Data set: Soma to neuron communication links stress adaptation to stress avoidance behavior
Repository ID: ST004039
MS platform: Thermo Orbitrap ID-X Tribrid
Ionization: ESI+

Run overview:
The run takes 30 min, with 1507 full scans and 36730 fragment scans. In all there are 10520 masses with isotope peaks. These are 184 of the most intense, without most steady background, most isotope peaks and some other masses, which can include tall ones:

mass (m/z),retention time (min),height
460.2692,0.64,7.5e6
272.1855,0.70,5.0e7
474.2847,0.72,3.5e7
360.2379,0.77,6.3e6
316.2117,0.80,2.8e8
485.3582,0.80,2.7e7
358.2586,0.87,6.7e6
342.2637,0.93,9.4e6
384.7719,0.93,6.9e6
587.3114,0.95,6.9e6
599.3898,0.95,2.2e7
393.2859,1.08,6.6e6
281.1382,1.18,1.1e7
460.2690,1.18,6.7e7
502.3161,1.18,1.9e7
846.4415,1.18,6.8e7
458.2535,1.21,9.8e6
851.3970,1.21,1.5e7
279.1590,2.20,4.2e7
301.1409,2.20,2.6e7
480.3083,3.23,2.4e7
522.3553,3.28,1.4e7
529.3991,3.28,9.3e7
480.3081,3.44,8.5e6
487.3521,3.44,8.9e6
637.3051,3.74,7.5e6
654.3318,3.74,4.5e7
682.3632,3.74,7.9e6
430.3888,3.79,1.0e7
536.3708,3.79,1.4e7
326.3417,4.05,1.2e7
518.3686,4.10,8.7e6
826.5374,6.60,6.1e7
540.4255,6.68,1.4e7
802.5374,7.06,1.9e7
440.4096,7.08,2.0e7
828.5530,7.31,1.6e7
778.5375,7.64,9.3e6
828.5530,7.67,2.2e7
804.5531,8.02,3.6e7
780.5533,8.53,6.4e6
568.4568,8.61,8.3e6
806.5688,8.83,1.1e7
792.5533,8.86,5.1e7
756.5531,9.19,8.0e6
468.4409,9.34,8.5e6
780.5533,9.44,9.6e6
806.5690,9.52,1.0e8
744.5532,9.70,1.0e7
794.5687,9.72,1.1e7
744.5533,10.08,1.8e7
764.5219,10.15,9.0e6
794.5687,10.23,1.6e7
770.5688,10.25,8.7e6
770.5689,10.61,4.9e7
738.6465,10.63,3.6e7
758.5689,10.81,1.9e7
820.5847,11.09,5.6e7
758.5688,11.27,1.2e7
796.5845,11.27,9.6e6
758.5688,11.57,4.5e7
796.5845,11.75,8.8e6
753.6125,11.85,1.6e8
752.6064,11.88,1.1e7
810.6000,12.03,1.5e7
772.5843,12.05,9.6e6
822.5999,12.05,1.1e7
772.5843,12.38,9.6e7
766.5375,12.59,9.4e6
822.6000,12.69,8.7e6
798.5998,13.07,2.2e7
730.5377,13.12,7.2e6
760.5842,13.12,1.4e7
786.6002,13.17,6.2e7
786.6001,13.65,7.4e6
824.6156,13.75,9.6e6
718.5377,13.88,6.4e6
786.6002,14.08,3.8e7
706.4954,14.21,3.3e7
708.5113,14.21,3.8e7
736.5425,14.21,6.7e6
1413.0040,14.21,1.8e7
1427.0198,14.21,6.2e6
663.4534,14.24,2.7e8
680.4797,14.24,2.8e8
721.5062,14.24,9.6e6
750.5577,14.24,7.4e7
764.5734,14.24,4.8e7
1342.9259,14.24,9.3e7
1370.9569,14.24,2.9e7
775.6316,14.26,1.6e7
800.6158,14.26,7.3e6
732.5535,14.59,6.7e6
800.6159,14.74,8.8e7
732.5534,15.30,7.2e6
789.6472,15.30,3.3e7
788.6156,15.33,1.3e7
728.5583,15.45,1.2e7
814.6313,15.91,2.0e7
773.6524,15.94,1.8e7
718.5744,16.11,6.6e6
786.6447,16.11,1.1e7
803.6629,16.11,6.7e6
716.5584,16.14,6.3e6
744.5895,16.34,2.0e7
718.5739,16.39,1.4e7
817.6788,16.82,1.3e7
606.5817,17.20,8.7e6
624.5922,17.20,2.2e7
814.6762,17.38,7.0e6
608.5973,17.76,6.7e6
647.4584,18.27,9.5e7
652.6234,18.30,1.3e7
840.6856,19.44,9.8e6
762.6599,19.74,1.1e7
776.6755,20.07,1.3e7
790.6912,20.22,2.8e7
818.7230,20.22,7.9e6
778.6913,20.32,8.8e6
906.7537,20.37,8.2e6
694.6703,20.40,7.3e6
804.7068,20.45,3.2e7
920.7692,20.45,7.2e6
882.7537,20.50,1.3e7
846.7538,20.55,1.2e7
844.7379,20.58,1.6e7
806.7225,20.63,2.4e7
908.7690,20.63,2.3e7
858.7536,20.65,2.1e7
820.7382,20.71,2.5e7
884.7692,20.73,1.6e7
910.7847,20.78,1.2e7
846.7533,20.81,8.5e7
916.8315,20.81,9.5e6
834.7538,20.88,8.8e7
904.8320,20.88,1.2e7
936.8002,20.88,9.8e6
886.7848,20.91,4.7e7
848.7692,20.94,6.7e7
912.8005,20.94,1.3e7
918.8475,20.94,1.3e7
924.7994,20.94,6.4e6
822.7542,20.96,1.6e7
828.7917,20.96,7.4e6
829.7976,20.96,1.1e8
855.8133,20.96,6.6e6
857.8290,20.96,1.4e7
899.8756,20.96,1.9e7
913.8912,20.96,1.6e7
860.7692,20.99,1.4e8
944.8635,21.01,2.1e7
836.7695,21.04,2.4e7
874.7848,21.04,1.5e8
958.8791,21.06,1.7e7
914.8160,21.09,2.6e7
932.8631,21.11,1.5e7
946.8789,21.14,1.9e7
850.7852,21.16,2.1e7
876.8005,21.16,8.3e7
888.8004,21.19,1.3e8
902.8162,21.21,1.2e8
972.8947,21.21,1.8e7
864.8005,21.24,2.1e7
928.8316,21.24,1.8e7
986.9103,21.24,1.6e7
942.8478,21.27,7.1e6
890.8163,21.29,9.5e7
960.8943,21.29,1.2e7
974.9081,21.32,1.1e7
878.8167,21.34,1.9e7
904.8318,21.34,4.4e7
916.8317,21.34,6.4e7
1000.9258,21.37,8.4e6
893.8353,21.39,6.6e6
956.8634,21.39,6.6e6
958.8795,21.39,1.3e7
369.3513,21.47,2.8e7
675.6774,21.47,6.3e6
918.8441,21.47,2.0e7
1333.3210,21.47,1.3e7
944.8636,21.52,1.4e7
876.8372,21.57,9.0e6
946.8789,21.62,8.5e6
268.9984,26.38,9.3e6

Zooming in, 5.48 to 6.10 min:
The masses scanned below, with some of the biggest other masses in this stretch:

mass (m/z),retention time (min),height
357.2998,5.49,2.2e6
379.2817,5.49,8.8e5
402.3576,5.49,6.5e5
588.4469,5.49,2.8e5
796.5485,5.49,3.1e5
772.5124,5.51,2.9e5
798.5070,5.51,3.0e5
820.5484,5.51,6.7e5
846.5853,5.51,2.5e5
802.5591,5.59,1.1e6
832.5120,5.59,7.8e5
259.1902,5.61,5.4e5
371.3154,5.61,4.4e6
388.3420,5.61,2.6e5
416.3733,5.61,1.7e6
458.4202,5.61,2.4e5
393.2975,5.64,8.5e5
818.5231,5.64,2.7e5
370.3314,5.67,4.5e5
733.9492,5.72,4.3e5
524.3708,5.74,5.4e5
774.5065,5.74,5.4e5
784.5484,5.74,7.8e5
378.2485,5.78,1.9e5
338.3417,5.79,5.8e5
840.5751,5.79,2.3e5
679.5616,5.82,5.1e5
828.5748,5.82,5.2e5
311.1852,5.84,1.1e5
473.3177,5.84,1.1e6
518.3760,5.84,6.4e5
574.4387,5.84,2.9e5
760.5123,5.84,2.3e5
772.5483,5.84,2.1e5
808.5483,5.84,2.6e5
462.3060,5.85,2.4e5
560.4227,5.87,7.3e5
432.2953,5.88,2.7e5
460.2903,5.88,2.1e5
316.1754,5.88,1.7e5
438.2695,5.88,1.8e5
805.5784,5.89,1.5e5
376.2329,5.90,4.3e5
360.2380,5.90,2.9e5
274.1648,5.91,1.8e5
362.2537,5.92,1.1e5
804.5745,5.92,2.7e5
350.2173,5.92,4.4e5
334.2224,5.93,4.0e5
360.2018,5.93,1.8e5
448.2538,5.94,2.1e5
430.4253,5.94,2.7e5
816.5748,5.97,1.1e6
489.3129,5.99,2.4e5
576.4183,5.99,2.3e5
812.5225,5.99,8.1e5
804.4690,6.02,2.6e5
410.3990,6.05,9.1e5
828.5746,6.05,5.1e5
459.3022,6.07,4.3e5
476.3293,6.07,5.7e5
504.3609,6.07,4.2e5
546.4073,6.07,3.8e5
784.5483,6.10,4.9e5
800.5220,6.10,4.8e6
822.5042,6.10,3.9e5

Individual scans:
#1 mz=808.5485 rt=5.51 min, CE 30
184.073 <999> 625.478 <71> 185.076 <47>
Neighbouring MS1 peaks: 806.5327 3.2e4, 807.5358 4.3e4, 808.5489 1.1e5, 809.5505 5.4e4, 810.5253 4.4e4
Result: Best ion formula, uncertain: C45H79NO9P+.
Assigned peaks: 184.073 C5H15NO4P+; 625.478 C33H70O8P+

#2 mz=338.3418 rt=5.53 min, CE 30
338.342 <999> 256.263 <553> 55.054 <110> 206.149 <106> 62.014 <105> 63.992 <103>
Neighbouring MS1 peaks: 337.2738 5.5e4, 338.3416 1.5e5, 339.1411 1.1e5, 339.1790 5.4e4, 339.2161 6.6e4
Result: Best ion formula, uncertain: C22H44NO+. The spectrum may be mixed.
Structure candidates for C22H43NO [M+H]+, most likely first: 26% N-cyclohexylhexadecanamide, CCCCCCCCCCCCCCCC(=O)NC1CCCCC1; 74% something else
Assigned peaks: 55.054 C4H7+; 256.263 C16H34NO+; 338.342 C22H44NO+ (precursor)

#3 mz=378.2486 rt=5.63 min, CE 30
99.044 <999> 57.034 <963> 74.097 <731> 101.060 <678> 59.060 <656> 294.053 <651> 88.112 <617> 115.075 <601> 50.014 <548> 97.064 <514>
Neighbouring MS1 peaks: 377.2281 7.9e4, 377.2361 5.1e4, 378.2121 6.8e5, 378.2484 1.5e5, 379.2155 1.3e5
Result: Composition C18H36NO7+; not identified further.
Assigned peaks: 50.014 C4H2+•; 57.034 C3H5O+; 97.064 C6H9O+; 99.044 C5H7O2+; 101.060 C5H9O2+; 115.075 C6H11O2+

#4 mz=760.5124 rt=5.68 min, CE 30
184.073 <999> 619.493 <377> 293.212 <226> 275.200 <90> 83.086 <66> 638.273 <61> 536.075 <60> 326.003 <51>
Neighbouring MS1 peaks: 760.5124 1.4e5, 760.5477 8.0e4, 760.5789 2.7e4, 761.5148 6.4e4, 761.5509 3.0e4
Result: Composition C40H75NO10P+; not identified further. Likely class: Glycerophospholipids.
Assigned peaks: 83.086 C6H11+; 184.073 C5H15NO4P+; 275.200 C18H27O2+; 293.212 C21H27N+•; 619.493 C38H67O6+

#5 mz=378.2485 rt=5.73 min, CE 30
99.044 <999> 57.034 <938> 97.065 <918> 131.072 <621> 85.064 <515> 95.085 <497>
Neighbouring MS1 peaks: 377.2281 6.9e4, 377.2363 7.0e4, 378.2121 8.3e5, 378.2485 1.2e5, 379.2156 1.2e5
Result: Composition C18H36NO7+; not identified further.
Assigned peaks: 57.034 C3H5O+; 85.064 C5H9O+; 95.085 C7H11+; 97.065 C6H9O+; 99.044 C5H7O2+

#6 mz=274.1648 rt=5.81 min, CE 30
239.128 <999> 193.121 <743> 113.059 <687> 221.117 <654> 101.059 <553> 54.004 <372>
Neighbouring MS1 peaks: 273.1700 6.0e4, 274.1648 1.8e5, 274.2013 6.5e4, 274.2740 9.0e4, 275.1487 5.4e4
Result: C13H24NO5+; most likely C13H20O5 as [M+NH4]+. No structure assigned.
Assigned peaks: 101.059 C5H9O2+; 113.059 C6H9O2+; 193.121 C12H17O2+; 221.117 C13H17O3+; 239.128 C13H19O4+

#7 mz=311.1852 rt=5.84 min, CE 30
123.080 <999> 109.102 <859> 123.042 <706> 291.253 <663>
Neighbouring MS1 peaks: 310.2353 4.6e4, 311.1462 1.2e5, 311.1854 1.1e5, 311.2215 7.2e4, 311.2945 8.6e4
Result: Best ion formula, uncertain: C17H27O5+. This spectrum alone may not be enough to confirm it. The spectrum may be mixed.
Structure candidates for C17H26O5 [M+H]+, most likely first: 8% CC(C)COC(=O)C1=C(C(=O)OCC(C)C)C2(C)CCC1O2; 4% dibutyl 3-oxatricyclo[3.2.1.02,4]octane-6,7-dicarboxylate, CCCCOC(=O)C1C2CC(C3OC23)C1C(=O)OCCCC; 88% something else
Assigned peaks: 109.102 C8H13+; 123.080 C8H11O+

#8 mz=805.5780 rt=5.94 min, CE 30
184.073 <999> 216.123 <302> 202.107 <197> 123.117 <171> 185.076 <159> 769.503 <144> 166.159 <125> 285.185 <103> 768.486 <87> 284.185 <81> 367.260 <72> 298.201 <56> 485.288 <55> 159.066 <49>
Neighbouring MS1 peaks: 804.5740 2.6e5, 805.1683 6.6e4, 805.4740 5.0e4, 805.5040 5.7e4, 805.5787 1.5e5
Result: Small ions: 166.159 C11H20N+, 123.117 C9H15+. No formula scored well. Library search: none. The spectrum may be mixed.

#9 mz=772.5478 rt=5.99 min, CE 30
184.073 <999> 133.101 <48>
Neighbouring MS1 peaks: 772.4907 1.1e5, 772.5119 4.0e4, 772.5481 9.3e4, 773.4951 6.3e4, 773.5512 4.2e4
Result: Probably PC 34:3;O, C42H78NO9P, as [M+H]+. The spectrum may be mixed.
Assigned peaks: 133.101 C10H13+; 184.073 C5H15NO4P+

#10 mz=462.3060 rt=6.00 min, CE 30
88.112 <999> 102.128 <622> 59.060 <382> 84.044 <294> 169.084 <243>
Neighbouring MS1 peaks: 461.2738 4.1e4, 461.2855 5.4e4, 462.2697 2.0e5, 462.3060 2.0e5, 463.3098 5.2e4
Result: Small ions: 102.128 C6H16N+, 88.112 C5H14N+, 84.044 C4H6NO+, 59.060 C2H7N2+. Possible markers: 84.044 (glutamate or glutamine fragment). No formula scored well. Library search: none. The spectrum may be mixed.

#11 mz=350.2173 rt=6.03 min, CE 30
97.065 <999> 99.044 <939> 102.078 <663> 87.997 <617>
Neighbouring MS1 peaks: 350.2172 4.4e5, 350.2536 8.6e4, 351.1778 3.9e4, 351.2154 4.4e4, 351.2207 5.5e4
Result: Composition C16H32NO7+; not identified further. This scan alone may not settle the call.
Assigned peaks: 97.065 C6H9O+; 99.044 C5H7O2+

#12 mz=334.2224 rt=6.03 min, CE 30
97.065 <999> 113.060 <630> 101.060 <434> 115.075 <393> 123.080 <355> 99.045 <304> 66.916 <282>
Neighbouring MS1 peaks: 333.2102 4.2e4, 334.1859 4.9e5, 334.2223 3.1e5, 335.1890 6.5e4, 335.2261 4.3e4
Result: C16H32NO6+; most likely C16H28O6 as [M+NH4]+. No structure assigned. The spectrum may be mixed.
Assigned peaks: 97.065 C6H9O+; 99.045 C5H7O2+; 101.060 C5H9O2+; 113.060 C6H9O2+; 115.075 C6H11O2+; 123.080 C8H11O+

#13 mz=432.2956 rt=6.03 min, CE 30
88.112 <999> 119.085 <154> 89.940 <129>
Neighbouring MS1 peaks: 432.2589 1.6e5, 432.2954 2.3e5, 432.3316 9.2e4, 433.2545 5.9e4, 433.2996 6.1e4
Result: Best ion formula, uncertain: C22H42NO7+. This scan alone may not settle the call. The spectrum may be mixed.
Assigned peaks: 88.112 C5H14N+; 119.085 C9H11+

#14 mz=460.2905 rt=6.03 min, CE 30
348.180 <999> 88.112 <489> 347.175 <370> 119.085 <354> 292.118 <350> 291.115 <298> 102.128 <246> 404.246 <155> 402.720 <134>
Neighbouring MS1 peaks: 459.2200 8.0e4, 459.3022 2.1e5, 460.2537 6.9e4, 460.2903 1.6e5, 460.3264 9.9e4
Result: Small ions: 119.085 C9H11+, 102.128 C6H16N+, 88.112 C5H14N+. No formula scored well. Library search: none. The spectrum may be mixed.

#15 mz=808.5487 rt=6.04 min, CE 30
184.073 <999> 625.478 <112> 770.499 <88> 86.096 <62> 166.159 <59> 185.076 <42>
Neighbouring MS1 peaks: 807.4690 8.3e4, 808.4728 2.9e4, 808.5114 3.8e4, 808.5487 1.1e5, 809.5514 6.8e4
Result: Best ion formula, uncertain: C45H79NO9P+.
Assigned peaks: 86.096 C5H12N+; 166.159 C11H20N+; 184.073 C5H15NO4P+; 625.478 C33H70O8P+

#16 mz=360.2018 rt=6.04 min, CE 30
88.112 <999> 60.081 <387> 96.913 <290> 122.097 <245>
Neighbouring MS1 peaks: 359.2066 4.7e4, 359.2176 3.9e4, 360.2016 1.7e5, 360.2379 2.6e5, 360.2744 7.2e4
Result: Best ion formula, uncertain: C17H30NO7+. This ion alone may not settle the call. The spectrum may be mixed.
Assigned peaks: 60.081 C3H10N+; 88.112 C5H14N+

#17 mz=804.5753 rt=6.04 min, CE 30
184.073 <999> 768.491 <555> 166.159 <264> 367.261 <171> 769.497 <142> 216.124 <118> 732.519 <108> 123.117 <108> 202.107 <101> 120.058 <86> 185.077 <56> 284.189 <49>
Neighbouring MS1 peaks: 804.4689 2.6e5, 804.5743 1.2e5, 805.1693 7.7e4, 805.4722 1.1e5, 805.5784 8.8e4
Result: Small ions: 166.159 C11H20N+, 123.117 C9H15+. No formula scored well. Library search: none. The spectrum may be mixed.

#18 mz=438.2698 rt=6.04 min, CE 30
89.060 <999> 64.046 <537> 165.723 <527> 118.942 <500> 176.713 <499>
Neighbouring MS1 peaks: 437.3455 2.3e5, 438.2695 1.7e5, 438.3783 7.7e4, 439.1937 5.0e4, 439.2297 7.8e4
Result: Best ion formula, uncertain: C20H40NO9+. This scan alone may not settle the call. Much of the strong signal is not assigned to this ion. The spectrum may be mixed.

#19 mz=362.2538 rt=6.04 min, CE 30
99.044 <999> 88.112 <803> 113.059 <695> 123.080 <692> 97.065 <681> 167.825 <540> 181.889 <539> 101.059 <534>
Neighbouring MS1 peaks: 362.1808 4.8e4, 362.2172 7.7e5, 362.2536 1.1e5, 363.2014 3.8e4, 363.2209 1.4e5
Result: Best ion formula, uncertain: C18H36NO6+. The spectrum may be mixed.
Assigned peaks: 88.112 C5H14N+; 97.065 C6H9O+; 99.044 C5H7O2+; 101.059 C5H9O2+; 113.059 C6H9O2+; 123.080 C8H11O+

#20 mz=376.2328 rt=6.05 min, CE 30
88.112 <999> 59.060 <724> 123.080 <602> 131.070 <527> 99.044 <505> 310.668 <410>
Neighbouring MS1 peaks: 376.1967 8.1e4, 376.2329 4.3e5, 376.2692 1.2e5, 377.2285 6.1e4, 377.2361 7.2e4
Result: Best ion formula, uncertain: C18H34NO7+. This scan alone may not settle the call.
Assigned peaks: 88.112 C5H14N+; 99.044 C5H7O2+; 123.080 C8H11O+; 131.070 C6H11O3+

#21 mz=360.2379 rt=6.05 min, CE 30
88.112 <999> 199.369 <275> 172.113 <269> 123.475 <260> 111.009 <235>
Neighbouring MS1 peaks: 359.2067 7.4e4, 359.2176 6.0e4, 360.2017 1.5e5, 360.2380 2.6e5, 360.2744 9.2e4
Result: Best ion formula, uncertain: C18H34NO6+. This scan alone may not settle the call. The spectrum may be mixed.

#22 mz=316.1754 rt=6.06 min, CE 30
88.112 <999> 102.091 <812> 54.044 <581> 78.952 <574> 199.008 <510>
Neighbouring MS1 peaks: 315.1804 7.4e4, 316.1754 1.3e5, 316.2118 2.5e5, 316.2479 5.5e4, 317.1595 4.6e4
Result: Best ion formula, uncertain: C15H26NO6+. The spectrum may be mixed.
Assigned peaks: 88.112 C5H14N+; 102.091 C5H12NO+

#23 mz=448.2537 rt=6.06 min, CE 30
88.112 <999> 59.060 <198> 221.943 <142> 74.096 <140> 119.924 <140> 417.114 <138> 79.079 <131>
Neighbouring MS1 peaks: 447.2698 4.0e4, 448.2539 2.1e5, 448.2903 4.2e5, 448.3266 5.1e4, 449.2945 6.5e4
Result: Small ions: 88.112 C5H14N+, 74.096 C4H12N+, 59.060 C2H7N2+. No formula scored well. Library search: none. The spectrum may be mixed.

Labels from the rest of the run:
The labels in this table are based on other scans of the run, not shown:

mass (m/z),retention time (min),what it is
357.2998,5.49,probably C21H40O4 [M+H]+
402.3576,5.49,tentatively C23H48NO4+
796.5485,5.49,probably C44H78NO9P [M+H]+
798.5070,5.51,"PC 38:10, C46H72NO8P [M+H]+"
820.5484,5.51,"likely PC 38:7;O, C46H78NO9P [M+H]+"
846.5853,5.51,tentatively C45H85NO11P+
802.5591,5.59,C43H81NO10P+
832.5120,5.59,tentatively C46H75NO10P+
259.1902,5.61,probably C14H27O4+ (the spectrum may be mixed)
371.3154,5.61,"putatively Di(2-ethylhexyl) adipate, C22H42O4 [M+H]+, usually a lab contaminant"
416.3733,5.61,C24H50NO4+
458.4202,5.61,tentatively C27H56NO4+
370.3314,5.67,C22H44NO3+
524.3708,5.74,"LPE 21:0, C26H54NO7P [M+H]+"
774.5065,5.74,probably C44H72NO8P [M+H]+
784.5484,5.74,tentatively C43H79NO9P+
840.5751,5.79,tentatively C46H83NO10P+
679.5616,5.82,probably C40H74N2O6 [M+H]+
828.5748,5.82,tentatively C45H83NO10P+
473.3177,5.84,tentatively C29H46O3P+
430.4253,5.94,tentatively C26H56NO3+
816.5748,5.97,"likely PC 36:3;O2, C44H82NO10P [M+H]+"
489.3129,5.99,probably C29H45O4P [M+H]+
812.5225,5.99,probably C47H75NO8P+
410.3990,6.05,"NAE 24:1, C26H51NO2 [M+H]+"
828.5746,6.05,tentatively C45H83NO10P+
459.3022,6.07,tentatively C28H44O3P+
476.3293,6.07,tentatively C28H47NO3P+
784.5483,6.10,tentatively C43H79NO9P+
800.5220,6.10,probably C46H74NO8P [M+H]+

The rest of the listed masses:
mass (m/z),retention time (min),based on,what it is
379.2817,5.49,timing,probably [M+Na]+ of the molecule that gives 357.2998 (C21H40O4)
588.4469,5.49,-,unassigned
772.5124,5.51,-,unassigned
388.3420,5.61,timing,"probably [M+NH4]+ of the molecule that gives 371.3154 (putatively Di(2-ethylhexyl) adipate), usually a lab contaminant"
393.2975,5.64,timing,"probably [M+Na]+ of the molecule that gives 371.3154 (putatively Di(2-ethylhexyl) adipate), usually a lab contaminant"
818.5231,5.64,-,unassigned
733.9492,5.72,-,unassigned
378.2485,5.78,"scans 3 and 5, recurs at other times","C18H36NO7+ (perhaps background, or a peak's tail)"
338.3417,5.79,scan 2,tentatively C22H44NO+ (the spectrum may be mixed)
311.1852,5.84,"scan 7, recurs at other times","tentatively C17H27O5+ (the spectrum may be mixed) (perhaps background, or a peak's tail)"
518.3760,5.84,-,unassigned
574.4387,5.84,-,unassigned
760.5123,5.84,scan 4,C40H75NO10P+
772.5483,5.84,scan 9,"likely PC 34:3;O, C42H78NO9P [M+H]+ (the spectrum may be mixed)"
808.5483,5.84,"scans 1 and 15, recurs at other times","tentatively C45H79NO9P+ (perhaps background, or a peak's tail)"
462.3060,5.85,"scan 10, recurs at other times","unassigned (perhaps background, or a peak's tail)"
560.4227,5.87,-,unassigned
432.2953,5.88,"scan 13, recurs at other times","tentatively C22H42NO7+ (the spectrum may be mixed) (perhaps background, or a peak's tail)"
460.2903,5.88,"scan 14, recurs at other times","unassigned (perhaps background, or a peak's tail)"
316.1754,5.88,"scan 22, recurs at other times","tentatively C15H26NO6+ (the spectrum may be mixed) (perhaps background, or a peak's tail)"
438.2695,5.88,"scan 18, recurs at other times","tentatively C20H40NO9+ (the spectrum may be mixed) (perhaps background, or a peak's tail)"
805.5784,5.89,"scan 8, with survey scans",probably an isotope peak of 804.5745
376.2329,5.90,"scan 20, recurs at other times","tentatively C18H34NO7+ (perhaps background, or a peak's tail)"
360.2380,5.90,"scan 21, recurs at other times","tentatively C18H34NO6+ (the spectrum may be mixed) (perhaps background, or a peak's tail)"
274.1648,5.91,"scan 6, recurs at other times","probably C13H20O5 [M+NH4]+ (perhaps background, or a peak's tail)"
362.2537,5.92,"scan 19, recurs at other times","tentatively C18H36NO6+ (the spectrum may be mixed) (perhaps background, or a peak's tail)"
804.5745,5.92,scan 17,unassigned
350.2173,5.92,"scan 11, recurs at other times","probably C16H32NO7+ (perhaps background, or a peak's tail)"
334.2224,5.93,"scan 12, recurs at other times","probably C16H28O6 [M+NH4]+ (the spectrum may be mixed) (perhaps background, or a peak's tail)"
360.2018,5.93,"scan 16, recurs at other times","tentatively C17H30NO7+ (the spectrum may be mixed) (perhaps background, or a peak's tail)"
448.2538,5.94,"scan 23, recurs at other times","unassigned (perhaps background, or a peak's tail)"
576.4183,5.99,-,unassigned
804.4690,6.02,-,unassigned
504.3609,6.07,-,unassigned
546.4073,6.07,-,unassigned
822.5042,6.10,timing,probably [M+Na]+ of the molecule that gives 800.5220 (C46H74NO8P)

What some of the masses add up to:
- At 5.49 min, 2 masses probably come from one molecule, C21H40O4: 357.2998 [M+H]+ and 379.2817 [M+Na]+.
- At 5.61 min, 3 masses probably come from one molecule, putatively Di(2-ethylhexyl) adipate (C22H42O4), usually a lab contaminant: 371.3154 [M+H]+, 393.2975 [M+Na]+ and 388.3420 [M+NH4]+.
- At 6.10 min, 2 masses probably come from one molecule, C46H74NO8P: 800.5220 [M+H]+ and 822.5042 [M+Na]+.